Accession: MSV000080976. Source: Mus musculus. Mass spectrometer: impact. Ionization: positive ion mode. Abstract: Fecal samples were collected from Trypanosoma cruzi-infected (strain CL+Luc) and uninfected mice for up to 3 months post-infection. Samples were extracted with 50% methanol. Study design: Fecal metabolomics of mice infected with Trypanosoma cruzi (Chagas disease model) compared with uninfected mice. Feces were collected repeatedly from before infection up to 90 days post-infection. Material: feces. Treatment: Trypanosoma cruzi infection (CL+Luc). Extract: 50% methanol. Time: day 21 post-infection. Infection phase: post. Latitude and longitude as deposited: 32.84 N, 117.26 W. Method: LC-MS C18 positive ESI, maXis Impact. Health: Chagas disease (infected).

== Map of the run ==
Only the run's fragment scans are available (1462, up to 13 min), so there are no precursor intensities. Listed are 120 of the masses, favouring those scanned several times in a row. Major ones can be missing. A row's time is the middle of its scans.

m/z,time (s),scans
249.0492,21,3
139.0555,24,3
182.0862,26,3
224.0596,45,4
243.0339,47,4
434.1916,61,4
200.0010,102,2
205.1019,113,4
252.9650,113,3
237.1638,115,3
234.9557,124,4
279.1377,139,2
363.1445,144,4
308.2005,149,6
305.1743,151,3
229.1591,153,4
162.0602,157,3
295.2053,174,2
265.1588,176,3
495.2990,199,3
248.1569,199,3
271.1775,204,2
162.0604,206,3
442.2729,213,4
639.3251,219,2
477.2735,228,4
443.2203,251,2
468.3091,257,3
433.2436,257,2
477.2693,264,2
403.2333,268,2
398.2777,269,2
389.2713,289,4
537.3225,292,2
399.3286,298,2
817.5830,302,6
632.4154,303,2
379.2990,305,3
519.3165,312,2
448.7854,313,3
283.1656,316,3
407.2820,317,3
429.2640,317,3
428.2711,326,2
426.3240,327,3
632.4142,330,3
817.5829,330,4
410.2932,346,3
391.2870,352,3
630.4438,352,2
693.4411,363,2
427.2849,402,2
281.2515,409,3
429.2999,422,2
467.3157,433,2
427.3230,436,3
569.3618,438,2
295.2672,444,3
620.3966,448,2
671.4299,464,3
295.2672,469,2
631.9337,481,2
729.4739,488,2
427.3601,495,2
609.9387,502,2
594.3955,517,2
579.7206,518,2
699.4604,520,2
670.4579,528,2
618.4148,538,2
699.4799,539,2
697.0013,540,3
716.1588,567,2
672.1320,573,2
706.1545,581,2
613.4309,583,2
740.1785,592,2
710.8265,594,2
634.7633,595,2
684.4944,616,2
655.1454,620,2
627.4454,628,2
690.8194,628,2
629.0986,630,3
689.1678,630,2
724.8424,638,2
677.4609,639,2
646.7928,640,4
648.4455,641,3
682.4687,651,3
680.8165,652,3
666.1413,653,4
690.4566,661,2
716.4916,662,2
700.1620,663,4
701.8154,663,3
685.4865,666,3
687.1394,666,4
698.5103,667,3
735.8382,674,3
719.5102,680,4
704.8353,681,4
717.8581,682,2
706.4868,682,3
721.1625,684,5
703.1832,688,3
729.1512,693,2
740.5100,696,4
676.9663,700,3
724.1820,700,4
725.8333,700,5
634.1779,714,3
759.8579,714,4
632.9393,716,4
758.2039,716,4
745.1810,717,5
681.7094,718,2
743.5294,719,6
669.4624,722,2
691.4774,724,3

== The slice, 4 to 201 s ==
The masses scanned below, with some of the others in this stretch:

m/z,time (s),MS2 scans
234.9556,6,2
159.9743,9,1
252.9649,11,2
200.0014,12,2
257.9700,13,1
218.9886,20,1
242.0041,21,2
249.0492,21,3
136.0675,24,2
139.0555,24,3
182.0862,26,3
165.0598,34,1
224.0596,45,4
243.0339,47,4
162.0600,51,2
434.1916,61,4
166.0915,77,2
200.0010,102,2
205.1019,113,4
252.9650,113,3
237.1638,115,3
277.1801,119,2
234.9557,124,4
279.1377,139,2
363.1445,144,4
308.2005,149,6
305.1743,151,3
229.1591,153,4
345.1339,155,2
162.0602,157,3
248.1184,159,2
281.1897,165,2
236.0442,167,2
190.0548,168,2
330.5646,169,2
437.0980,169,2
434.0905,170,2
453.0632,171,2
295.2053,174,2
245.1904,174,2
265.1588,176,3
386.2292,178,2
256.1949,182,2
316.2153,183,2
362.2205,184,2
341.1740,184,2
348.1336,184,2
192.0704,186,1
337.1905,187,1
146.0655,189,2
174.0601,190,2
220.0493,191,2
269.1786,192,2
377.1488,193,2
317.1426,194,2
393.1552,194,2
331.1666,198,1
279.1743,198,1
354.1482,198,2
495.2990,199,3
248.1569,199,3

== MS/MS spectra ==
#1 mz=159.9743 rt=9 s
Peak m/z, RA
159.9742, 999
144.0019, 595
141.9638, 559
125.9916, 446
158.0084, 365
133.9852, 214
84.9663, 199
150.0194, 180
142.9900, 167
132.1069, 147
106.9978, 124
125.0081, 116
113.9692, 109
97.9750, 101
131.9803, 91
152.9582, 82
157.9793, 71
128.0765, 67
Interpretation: Mass differences fit H2O to 141.9638, CO to 131.9803, CH2O2 to 113.9692. No formula scored well. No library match.

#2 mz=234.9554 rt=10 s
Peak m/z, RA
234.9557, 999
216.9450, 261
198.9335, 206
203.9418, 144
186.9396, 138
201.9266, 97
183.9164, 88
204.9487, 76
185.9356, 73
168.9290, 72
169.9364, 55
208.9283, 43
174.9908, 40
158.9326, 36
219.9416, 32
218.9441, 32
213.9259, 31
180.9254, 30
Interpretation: Likely inorganic or metal-containing ion.

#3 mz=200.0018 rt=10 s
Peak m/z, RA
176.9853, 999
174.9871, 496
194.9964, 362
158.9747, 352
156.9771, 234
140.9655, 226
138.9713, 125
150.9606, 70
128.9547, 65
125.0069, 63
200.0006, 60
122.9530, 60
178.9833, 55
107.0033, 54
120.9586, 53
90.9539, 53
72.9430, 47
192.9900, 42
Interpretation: Likely inorganic or metal-containing ion.

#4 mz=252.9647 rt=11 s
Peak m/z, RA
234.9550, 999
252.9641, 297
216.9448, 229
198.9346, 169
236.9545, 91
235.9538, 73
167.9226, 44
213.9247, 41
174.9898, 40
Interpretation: Likely inorganic or metal-containing ion.

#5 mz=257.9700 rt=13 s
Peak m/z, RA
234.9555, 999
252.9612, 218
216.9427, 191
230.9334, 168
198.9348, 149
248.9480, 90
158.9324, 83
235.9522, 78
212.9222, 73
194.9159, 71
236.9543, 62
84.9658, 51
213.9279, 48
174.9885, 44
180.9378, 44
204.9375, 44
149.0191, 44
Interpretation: Likely inorganic or metal-containing ion.

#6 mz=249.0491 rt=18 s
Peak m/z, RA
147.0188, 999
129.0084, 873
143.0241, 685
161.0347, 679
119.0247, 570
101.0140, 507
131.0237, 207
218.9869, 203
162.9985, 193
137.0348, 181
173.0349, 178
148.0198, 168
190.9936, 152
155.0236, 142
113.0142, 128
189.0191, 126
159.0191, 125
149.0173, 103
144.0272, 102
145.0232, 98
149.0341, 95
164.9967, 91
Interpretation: Reads as calcium adduct ion (CaC11H14N2Cl+).

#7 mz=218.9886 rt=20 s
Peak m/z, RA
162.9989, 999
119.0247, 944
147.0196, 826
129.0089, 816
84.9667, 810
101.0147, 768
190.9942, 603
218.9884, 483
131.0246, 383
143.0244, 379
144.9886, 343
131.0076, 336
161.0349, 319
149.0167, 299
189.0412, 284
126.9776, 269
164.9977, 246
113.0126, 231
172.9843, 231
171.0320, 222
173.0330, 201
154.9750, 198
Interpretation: Mass differences fit CO to 190.9942, C2H2O3 to 144.9886. No formula scored well. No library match.

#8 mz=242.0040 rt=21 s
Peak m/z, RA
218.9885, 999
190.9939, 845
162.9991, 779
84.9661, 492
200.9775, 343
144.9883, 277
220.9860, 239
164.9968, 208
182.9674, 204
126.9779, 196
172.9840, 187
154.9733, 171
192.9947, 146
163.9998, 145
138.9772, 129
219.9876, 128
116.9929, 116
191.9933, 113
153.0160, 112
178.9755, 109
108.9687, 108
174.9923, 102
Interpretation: Likely inorganic or metal-containing ion.

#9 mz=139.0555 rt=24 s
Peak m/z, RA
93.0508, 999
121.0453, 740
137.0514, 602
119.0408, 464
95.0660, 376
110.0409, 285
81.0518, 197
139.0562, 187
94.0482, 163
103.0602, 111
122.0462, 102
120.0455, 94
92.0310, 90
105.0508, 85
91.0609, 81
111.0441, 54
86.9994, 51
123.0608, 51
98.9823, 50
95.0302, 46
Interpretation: Mass differences fit H2O to 121.0453, CO2 to 95.0660. No formula scored well. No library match.

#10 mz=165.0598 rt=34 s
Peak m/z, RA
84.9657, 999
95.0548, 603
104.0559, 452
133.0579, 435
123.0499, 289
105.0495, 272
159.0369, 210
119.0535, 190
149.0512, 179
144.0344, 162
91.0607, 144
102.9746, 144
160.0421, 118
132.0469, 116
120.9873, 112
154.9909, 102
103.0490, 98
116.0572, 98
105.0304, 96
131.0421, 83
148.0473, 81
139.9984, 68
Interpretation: Likely inorganic or metal-containing ion. A better scan would help confirm this.

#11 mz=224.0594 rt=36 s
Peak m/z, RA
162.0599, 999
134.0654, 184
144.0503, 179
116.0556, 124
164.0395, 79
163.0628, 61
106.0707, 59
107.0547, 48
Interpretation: Ion formula probably C7H14NO5S+. Another ion of the same compound would help confirm this.
Peaks:
  134.0654 = C5H12NOS+ (loss of C2H2O4)
  162.0599 = C6H12NO2S+ (loss of CH2O3)
  164.0395 = C5H10NO3S+ (loss of C2H4O2)

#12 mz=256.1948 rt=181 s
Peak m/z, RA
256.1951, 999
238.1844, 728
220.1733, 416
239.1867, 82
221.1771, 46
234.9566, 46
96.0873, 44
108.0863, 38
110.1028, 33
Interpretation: Mass differences fit H2O to 238.1844, 2 H2O to 220.1733. No formula scored well. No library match.

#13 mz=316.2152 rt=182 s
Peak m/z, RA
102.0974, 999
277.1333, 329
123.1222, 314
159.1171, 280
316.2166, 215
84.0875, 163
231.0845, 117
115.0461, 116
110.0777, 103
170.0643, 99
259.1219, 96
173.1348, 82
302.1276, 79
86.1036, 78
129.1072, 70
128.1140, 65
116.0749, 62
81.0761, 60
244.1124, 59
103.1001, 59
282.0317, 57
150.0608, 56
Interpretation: Ion formula probably C16H30NO5+. A better scan would help confirm this. Some main peaks are unassigned, so the spectrum may be mixed.

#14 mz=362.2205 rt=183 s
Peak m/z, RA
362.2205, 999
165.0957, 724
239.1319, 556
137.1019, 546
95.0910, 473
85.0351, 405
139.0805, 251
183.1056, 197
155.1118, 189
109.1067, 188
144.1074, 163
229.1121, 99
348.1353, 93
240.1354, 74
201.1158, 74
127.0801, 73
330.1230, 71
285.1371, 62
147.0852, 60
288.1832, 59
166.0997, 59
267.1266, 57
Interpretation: Ion formula probably C17H32NO7+. Some main peaks are unassigned, so the spectrum may be mixed.

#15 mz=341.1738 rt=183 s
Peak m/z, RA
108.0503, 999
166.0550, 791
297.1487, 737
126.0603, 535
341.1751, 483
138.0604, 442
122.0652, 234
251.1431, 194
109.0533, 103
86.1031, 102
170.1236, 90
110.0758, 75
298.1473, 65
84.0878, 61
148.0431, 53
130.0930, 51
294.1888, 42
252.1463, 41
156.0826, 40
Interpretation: Likely metal adduct ion.

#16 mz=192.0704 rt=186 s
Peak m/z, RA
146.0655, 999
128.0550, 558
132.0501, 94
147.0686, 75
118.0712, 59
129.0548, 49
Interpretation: Tentatively N-acetyl-dl-methionine, CSCCC(NC(C)=O)C(=O)O (C7H13NO3S, [M+H]+). Likely class: Carboxylic acids and derivatives.
Peaks:
  128.0550 = C6H10NS+ (loss of CH2O2 + H2O)
  129.0548 = C6H9O3+ (loss of CH5NS)
  146.0655 = C6H12NOS+ (loss of CH2O2)
Structure candidates for C7H13NO3S [M+H]+, most likely first:
  N-acetyl-dl-methionine, CSCCC(NC(C)=O)C(=O)O (52%)
  CC(=O)CNC(CCS)C(=O)O (5%)
  none of these (43%)

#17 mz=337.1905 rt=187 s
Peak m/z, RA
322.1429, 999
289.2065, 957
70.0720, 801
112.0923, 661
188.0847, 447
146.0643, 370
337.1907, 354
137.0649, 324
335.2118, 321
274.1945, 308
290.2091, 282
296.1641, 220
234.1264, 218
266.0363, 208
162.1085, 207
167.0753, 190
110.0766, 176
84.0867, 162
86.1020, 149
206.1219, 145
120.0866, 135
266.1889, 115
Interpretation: The ion is C16H25N4O4+. A better scan would help confirm this. Some main peaks are unassigned, so the spectrum may be mixed.

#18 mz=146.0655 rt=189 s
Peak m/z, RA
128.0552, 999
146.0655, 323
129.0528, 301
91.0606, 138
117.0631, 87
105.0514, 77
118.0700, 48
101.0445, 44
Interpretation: Ion formula probably C6H12NOS+. A better scan would help confirm this.

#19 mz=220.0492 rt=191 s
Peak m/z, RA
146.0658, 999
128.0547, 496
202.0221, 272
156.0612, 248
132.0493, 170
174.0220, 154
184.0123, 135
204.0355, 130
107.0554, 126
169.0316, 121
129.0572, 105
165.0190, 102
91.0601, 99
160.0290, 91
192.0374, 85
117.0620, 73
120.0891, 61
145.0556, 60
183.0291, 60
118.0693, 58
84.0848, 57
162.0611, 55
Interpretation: Tentative formulas, best first: C8H14NO2S2+ 0.16. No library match.

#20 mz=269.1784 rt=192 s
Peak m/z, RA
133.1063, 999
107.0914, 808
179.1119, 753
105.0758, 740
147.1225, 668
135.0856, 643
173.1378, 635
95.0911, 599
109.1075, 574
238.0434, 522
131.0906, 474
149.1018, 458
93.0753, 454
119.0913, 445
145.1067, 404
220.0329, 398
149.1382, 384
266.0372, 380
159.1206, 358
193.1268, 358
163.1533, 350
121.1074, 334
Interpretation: Ion formula probably C15H25O4+. A better scan would help confirm this. Some main peaks are unassigned, so the spectrum may be mixed.

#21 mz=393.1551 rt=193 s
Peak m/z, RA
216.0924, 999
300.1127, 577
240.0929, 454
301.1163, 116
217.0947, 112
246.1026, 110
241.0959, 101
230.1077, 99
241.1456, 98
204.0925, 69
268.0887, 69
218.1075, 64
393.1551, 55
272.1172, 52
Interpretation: Tentatively COC(=O)NC(C(=O)OC)C(O)Cc1c(C)nc2n(C)c3nc[nH]c3c(=O)n12 (C16H20N6O6, [M+H]+). Likely class: Carboxylic acids and derivatives.
Peaks:
  272.1172 = C13H14N5O2+
  300.1127 = C14H14N5O3+ (loss of C2H7NO3)
  393.1551 = C16H21N6O6+ (precursor)
Structure candidates for C16H20N6O6 [M+H]+, most likely first:
  COC(=O)NC(C(=O)OC)C(O)Cc1c(C)nc2n(C)c3nc[nH]c3c(=O)n12 (65%)
  COC(=O)NC(CC(O)c1c(C)nc2n(C)c3nc[nH]c3c(=O)n12)C(=O)OC (in silico) (3%)
  none of these (32%)

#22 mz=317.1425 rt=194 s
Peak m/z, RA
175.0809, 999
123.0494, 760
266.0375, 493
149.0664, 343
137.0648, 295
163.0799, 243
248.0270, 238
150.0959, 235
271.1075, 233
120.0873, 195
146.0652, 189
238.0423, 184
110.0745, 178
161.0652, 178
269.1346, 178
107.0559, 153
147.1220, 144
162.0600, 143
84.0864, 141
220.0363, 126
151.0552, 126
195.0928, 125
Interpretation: Ion formula probably C18H21O5+. A better scan would help confirm this. Some main peaks are unassigned, so the spectrum may be mixed.

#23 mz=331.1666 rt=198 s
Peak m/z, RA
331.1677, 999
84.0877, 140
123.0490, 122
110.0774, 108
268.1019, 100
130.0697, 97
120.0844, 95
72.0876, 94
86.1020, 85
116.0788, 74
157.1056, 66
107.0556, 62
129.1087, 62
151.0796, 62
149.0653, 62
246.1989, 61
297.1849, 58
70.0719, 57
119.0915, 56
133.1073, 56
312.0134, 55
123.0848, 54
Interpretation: Ion formula probably C16H24N2NaO4+. Another ion of the same compound would help confirm this.

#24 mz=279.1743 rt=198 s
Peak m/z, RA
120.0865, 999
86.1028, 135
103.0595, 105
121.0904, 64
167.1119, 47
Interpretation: The ion is C15H23N2O3+. Some main peaks are unassigned, so the spectrum may be mixed.

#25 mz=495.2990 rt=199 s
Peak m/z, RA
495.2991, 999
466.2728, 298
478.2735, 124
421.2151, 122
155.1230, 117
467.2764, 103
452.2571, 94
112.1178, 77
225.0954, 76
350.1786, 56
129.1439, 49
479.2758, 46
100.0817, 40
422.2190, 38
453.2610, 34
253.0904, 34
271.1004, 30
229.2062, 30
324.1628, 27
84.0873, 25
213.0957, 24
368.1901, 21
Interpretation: C28H39N4O4+; most likely C28H38N4O4 as [M+H]+. No structure assigned.
Peaks:
  324.1628 = C20H22NO3+
  350.1786 = C22H24NO3+
  421.2151 = C25H29N2O4+ (loss of C3H10N2)
  452.2571 = C26H34N3O4+ (loss of C2H5N)
  466.2728 = C27H36N3O4+ (loss of CH3N)
  478.2735 = C28H36N3O4+ (loss of NH3)
  495.2991 = C28H39N4O4+ (precursor)
Structure candidates for C28H38N4O4 [M+H]+, most likely first:
  O=C1CC2NCCCNCCCCN(CCCN1)C(=O)CCc1ccc(O)c(c1)Oc1ccc2cc1 (in silico) (17%)
  none of these (83%)

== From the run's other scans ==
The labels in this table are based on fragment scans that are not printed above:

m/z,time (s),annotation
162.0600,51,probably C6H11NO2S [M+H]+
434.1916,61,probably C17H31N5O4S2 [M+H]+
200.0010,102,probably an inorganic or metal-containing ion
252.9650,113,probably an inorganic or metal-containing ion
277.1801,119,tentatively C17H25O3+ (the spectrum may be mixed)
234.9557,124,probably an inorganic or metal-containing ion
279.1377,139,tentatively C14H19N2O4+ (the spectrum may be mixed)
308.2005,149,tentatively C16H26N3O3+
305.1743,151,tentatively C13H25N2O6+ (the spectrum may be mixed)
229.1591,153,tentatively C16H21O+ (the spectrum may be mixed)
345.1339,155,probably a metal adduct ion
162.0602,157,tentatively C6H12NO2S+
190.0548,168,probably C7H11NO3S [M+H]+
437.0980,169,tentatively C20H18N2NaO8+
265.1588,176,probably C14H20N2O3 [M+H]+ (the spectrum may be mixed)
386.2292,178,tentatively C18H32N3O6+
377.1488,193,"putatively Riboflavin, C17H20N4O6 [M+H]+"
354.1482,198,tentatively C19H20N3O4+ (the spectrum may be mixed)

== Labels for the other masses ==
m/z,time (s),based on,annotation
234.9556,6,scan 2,probably an inorganic or metal-containing ion
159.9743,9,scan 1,unknown
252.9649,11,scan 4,probably an inorganic or metal-containing ion
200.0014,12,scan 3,probably an inorganic or metal-containing ion
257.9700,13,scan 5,probably an inorganic or metal-containing ion
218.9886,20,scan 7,unknown
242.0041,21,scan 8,probably an inorganic or metal-containing ion
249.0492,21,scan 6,probably a calcium adduct ion
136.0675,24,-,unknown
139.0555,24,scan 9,unknown
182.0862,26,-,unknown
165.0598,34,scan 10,probably an inorganic or metal-containing ion
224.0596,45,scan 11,tentatively C7H14NO5S+
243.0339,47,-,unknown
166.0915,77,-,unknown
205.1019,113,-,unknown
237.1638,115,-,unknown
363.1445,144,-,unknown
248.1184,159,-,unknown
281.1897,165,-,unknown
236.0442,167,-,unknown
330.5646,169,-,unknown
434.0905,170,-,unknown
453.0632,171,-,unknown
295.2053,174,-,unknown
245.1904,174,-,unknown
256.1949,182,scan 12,unknown
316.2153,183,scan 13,tentatively C16H30NO5+ (the spectrum may be mixed)
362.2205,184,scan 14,tentatively C17H32NO7+ (the spectrum may be mixed)
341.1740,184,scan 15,probably a metal adduct ion
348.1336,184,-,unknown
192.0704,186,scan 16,"tentatively N-acetyl-dl-methionine, C7H13NO3S [M+H]+"
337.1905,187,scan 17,probably C16H25N4O4+ (the spectrum may be mixed)
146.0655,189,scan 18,tentatively C6H12NOS+
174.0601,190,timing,probably [M+H-H2O]+ of the molecule that gives 192.0704 (tentatively N-acetyl-dl-methionine)
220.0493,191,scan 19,unknown
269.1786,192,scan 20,tentatively C15H25O4+ (the spectrum may be mixed)
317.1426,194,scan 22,tentatively C18H21O5+ (the spectrum may be mixed)
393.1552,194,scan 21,"tentatively COC(=O)NC(C(=O)OC)C(O)Cc1c(C)nc2n(C)c3nc[nH]c3c(=O)n12, C16H20N6O6 [M+H]+"
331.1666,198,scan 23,tentatively C16H24N2NaO4+
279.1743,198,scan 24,probably C15H23N2O3+ (the spectrum may be mixed)
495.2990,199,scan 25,probably C28H38N4O4 [M+H]+
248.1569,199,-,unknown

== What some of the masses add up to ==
- At 186 s, 2 masses probably come from one molecule, tentatively N-acetyl-dl-methionine (C7H13NO3S): 192.0704 [M+H]+ and 174.0601 [M+H-H2O]+.